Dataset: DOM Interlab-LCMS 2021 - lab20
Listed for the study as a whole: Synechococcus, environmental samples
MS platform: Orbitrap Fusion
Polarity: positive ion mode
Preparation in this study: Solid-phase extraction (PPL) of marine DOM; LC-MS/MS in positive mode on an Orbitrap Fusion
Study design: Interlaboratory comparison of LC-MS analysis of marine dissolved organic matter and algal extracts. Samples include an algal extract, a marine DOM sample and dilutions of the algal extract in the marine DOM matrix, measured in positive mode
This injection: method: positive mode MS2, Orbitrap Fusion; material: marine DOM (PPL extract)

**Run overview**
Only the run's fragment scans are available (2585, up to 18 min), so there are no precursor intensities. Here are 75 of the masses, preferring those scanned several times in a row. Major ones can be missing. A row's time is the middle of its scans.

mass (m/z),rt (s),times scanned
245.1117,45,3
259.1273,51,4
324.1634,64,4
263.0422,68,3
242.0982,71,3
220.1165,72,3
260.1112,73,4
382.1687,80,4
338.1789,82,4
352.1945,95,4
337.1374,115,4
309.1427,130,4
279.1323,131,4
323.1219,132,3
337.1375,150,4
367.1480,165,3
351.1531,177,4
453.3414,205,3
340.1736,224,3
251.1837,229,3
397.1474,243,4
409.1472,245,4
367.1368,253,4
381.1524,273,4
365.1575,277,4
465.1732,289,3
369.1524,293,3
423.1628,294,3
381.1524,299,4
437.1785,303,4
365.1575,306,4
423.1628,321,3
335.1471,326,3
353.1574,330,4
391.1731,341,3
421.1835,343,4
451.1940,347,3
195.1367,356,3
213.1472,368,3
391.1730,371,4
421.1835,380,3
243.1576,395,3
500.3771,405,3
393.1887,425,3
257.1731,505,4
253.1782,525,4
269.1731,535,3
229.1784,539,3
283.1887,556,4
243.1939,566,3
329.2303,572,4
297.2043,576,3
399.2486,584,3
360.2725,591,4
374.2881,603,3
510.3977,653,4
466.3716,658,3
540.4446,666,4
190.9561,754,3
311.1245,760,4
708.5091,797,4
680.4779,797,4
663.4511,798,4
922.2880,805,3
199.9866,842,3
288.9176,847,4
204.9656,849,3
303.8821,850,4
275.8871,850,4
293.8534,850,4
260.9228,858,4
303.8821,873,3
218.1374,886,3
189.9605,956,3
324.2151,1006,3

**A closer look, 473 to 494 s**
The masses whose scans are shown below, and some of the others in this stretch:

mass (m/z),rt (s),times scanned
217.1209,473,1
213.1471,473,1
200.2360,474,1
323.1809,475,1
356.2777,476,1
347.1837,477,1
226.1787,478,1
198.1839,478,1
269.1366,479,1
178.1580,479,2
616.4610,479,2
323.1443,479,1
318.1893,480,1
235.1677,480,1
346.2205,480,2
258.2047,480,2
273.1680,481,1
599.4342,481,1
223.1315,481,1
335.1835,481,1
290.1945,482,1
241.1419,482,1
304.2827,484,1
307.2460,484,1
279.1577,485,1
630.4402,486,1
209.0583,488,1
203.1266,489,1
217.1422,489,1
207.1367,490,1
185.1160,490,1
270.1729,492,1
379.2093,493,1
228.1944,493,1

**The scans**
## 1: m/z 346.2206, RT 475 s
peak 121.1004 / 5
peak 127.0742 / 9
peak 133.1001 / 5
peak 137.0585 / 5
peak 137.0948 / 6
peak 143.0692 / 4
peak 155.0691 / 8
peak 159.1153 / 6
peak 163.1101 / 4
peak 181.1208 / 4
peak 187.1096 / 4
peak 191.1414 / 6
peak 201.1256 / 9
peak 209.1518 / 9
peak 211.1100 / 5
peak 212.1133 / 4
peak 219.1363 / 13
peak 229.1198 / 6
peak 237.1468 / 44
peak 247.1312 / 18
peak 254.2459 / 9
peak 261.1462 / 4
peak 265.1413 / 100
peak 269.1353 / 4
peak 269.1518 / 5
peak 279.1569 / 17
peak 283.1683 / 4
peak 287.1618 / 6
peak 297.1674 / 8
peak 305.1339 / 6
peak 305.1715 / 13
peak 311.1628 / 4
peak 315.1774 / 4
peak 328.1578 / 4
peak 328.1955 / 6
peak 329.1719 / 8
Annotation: Likely formula C17H28O6 ([M+NH4]+, ion C17H32NO6+). Confidence 0.93.

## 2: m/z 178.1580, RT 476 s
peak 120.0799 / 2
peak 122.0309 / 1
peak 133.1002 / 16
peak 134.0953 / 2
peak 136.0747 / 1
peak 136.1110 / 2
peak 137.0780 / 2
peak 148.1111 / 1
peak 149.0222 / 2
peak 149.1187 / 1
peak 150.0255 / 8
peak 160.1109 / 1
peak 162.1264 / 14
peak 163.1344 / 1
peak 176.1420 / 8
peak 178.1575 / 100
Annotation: Likely formula C12H19N ([M+H]+, ion C12H20N+). Confidence 0.96.
Ranked candidates for C12H19N [M+H]+:
0.30 2,6-Diisopropylaniline, CC(C)c1cccc(C(C)C)c1N
0.70 not listed

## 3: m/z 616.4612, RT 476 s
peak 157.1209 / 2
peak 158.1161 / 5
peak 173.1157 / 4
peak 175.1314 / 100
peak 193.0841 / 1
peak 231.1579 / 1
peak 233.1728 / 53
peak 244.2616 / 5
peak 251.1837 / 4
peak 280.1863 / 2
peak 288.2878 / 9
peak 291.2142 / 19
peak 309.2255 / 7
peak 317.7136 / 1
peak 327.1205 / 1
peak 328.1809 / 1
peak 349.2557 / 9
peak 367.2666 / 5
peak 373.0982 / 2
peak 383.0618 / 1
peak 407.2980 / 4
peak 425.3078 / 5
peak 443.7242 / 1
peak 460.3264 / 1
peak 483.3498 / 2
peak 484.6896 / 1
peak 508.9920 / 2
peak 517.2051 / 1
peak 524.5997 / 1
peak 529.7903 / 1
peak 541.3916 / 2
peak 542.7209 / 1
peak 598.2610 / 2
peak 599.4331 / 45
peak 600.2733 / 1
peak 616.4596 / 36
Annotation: [M+NH4]+ of C30H62O11; probably PPG (10), CC(O)COC(C)COC(C)COC(C)COC(C)COC(C)COC(C)COC(C)COC(C)COC(C)CO or a near isomer. Confidence 0.71.
Ranked candidates for C30H62O11 [M+NH4]+:
0.28 PPG (10), CC(O)COC(C)COC(C)COC(C)COC(C)COC(C)COC(C)COC(C)COC(C)COC(C)CO
0.72 not listed

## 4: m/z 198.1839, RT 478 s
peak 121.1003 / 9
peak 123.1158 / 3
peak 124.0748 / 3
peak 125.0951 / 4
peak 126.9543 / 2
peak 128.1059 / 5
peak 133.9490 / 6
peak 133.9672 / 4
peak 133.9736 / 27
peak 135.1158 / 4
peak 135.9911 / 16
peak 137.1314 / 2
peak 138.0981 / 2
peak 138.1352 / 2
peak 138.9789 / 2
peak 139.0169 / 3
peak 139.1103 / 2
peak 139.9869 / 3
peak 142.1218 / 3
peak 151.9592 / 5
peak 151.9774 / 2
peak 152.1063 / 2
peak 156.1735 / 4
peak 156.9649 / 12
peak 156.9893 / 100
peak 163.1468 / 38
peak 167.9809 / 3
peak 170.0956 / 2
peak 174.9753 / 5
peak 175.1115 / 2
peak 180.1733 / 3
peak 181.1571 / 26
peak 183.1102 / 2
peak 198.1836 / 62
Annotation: Ion formula probably C12H24NO+. May be an in-source fragment. Much of the strong signal is not assigned to this ion.

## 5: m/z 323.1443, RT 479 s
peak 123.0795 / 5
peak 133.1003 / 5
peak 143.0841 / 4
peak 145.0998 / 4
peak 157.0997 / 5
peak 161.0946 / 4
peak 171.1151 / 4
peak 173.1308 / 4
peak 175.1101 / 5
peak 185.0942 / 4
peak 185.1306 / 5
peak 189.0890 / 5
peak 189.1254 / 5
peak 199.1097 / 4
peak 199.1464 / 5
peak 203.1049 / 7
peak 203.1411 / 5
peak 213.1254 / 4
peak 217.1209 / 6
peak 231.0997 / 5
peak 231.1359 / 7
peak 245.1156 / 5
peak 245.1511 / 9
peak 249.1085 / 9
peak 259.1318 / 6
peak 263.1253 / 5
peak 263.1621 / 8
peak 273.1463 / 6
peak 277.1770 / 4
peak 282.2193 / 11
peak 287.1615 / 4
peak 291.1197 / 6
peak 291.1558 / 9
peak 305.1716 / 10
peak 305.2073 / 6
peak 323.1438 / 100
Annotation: Ion formula probably C15H24NaO6+. Confidence 0.54.

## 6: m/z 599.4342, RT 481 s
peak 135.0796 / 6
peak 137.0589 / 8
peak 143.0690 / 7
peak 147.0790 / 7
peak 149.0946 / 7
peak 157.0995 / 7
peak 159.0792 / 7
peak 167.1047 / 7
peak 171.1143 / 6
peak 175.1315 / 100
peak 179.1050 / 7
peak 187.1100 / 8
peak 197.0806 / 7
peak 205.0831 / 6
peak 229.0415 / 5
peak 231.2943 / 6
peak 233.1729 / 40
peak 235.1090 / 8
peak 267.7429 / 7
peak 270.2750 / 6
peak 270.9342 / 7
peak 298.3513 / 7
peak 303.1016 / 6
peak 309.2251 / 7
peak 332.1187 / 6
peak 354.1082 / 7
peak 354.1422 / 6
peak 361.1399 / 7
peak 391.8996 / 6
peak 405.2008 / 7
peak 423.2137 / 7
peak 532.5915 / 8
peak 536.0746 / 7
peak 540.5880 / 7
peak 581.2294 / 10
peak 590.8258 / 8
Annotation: Elutes with scan 3, and the two masses fit one molecule, C30H62O11, as [M+NH4]+ there and [M+H]+ here. The ion is then C30H63O11+.

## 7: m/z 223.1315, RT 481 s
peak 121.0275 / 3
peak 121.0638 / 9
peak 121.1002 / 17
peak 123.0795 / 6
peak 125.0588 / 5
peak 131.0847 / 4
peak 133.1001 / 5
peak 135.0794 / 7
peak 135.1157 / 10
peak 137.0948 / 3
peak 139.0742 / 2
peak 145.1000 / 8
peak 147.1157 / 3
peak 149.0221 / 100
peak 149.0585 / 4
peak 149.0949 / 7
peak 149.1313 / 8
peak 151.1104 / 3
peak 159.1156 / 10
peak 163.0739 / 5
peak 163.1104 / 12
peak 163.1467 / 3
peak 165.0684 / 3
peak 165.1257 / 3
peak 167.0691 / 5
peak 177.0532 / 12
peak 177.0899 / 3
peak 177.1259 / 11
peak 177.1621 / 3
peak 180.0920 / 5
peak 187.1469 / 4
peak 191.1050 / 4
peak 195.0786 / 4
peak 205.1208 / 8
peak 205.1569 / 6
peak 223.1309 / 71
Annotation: Likely formula C13H18O3 ([M+H]+, ion C13H19O3+).

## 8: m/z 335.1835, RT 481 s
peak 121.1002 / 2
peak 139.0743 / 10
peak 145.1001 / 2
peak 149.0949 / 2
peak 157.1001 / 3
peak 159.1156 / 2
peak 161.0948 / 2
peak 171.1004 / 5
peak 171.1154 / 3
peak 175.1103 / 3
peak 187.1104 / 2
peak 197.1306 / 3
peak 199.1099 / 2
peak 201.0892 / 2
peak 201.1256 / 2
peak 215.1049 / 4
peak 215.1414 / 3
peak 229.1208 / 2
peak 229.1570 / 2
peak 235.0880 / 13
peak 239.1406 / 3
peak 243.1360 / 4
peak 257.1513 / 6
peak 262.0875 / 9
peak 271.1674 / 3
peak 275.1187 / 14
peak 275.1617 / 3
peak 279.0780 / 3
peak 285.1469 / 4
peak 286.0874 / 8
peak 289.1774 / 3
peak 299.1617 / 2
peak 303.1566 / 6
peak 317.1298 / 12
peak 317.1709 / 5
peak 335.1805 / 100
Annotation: Losses from the precursor: CH4O to 303.1566, CH2O2 to 289.1774, C2H4O2 to 275.1617, CH2O2 + H2O to 271.1674. Low-mass fragments fit 171.1154 C13H15+, 171.1004 C9H15O3+, 159.1156 C12H15+, 157.1001 C12H13+, 139.0743 C8H11O2+.

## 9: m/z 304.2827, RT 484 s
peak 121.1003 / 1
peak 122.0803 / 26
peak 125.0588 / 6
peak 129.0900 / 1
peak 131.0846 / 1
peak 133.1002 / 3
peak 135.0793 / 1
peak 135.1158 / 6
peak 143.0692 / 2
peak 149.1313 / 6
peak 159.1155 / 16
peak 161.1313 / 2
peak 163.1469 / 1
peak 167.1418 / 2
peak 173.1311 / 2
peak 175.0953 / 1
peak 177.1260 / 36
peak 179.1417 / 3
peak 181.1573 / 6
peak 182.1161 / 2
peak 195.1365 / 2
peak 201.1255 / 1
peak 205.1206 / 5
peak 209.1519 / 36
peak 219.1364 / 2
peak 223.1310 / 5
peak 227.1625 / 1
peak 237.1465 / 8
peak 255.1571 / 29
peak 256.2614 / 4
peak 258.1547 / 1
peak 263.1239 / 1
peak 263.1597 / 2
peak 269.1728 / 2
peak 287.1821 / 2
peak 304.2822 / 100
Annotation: Ion formula probably C17H38NO3+. This spectrum alone may not be enough to confirm it.

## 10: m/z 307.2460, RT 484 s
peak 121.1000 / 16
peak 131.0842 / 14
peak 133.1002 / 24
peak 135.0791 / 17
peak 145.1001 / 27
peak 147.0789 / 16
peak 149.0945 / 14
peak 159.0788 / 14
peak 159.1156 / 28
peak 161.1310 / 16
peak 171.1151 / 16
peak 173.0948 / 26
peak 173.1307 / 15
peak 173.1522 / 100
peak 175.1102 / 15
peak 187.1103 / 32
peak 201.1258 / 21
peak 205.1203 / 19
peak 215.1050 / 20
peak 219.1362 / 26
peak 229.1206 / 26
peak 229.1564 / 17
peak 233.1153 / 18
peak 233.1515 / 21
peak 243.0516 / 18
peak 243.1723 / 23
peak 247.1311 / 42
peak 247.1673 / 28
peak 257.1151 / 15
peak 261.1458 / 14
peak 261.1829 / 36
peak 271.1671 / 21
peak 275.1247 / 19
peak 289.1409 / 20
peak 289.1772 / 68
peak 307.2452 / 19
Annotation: Ion formula probably C16H35O5+. This spectrum alone may not be enough to confirm it. Much of the strong signal is not assigned to this ion.

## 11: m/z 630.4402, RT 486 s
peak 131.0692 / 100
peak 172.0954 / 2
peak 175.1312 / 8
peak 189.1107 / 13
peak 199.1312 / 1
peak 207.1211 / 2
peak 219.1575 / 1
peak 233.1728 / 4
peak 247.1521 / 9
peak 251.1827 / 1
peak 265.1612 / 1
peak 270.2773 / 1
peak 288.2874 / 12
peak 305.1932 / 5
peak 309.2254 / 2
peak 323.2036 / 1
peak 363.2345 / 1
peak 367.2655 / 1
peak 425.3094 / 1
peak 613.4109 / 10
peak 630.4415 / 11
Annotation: Ion formula probably C30H64NO12+. Confidence 0.54.
Ranked candidates for C30H60O12 [M+NH4]+:
0.06 CC(O)COC(C)COC(C)COC(C)COC(C)COC(C)COC(C)COC(C)COC(C)COCCC(=O)O
0.05 CC(O)COC(C)COC(C)COC(C)COC(C)COC(C)COC(C)COC(C)COC(C)COC(C)C(=O)O (in silico)
0.89 not listed

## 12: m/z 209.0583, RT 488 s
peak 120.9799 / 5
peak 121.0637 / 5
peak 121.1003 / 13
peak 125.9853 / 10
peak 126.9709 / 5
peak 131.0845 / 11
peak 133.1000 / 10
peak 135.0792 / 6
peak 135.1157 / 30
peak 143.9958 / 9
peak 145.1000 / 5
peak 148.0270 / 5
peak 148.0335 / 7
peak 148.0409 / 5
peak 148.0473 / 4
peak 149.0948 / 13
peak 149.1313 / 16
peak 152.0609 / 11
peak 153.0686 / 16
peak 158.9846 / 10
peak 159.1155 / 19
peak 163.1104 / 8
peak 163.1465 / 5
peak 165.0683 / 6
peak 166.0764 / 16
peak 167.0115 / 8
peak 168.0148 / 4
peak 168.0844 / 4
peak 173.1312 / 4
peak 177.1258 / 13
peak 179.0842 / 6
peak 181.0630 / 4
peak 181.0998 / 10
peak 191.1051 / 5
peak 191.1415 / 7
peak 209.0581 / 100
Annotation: Ion formula probably C14H9O2+.

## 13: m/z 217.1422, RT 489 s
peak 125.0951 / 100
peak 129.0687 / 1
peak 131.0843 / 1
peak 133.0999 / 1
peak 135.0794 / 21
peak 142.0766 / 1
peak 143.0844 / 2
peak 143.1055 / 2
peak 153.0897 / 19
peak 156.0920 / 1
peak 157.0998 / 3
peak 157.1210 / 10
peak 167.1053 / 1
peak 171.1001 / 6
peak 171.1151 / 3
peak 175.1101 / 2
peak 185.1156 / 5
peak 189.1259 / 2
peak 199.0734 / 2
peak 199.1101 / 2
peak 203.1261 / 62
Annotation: Tentatively Dimethyl azelate, COC(=O)CCCCCCCC(=O)OC (C11H20O4, [M+H]+). Confidence 0.66.
Ranked candidates for C11H20O4 [M+H]+:
0.66 Dimethyl azelate, COC(=O)CCCCCCCC(=O)OC
0.04 10-Methoxy-10-oxodecanoic acid, COC(=O)CCCCCCCCC(=O)O
0.30 not listed

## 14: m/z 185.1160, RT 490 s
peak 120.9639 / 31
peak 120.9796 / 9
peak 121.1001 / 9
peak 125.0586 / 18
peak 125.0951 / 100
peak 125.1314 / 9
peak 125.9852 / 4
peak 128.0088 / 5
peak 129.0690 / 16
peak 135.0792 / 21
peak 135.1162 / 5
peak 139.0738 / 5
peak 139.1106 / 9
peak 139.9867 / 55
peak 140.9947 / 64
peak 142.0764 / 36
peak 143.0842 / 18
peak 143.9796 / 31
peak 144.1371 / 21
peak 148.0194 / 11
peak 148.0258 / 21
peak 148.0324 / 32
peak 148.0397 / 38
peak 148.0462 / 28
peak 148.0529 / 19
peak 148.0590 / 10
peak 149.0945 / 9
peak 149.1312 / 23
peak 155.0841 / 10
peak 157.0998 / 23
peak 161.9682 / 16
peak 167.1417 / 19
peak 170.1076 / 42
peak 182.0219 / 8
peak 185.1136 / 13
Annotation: Likely formula C10H16O3 ([M+H]+, ion C10H17O3+). Much of the strong signal is not assigned to this ion.

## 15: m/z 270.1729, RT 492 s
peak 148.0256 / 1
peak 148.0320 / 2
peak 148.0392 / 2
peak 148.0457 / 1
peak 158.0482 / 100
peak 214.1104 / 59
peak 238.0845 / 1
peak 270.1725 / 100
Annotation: Tentatively CSc1nc(NC(C)(C)C)nc(NC(C)(C)C)n1 (C12H23N5S, [M+H]+). Confidence 0.51.
Ranked candidates for C12H23N5S [M+H]+:
0.51 CSc1nc(NC(C)(C)C)nc(NC(C)(C)C)n1
0.49 not listed

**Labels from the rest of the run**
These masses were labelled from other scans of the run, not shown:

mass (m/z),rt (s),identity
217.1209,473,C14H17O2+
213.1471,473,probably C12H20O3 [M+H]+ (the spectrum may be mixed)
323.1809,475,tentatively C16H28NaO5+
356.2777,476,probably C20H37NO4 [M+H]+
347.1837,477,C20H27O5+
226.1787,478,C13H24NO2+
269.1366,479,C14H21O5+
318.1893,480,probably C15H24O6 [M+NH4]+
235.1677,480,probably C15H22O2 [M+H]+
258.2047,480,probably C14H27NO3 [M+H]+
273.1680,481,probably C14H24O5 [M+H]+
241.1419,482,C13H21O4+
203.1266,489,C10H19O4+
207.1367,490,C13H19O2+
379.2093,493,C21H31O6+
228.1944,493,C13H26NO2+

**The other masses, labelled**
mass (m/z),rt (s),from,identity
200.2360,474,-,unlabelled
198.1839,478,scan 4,tentatively C12H24NO+ (the spectrum may be mixed)
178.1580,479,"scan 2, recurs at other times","probably C12H19N [M+H]+ (perhaps background, or a peak's tail)"
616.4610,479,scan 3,"likely PPG (10) or an isomer, C30H62O11 [M+NH4]+, usually a lab contaminant"
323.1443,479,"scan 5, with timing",probably [M+Na]+ of the molecule that gives 318.1893 (C15H24O6)
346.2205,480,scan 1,probably C17H28O6 [M+NH4]+
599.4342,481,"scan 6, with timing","probably [M+H]+ of the molecule that gives 616.4610 (likely PPG (10) or an isomer), usually a lab contaminant"
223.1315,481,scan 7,probably C13H18O3 [M+H]+
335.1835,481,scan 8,unlabelled
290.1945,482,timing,probably [M+NH4]+ of the molecule that gives 273.1680 (C14H24O5)
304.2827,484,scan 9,tentatively C17H38NO3+
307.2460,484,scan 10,tentatively C16H35O5+ (the spectrum may be mixed)
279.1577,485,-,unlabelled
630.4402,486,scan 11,tentatively C30H64NO12+
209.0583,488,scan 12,tentatively C14H9O2+
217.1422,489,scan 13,"tentatively Dimethyl azelate, C11H20O4 [M+H]+"
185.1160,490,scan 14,probably C10H16O3 [M+H]+ (the spectrum may be mixed)
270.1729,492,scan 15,"tentatively CSc1nc(NC(C)(C)C)nc(NC(C)(C)C)n1, C12H23N5S [M+H]+"

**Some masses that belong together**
- At 479 s, 2 masses probably come from one molecule, likely PPG (10) or an isomer (C30H62O11), usually a lab contaminant: 616.4610 [M+NH4]+ and 599.4342 [M+H]+.
- At 480 s, 2 masses probably come from one molecule, C15H24O6: 318.1893 [M+NH4]+ and 323.1443 [M+Na]+.
- At 481 s, 2 masses probably come from one molecule, C14H24O5: 273.1680 [M+H]+ and 290.1945 [M+NH4]+.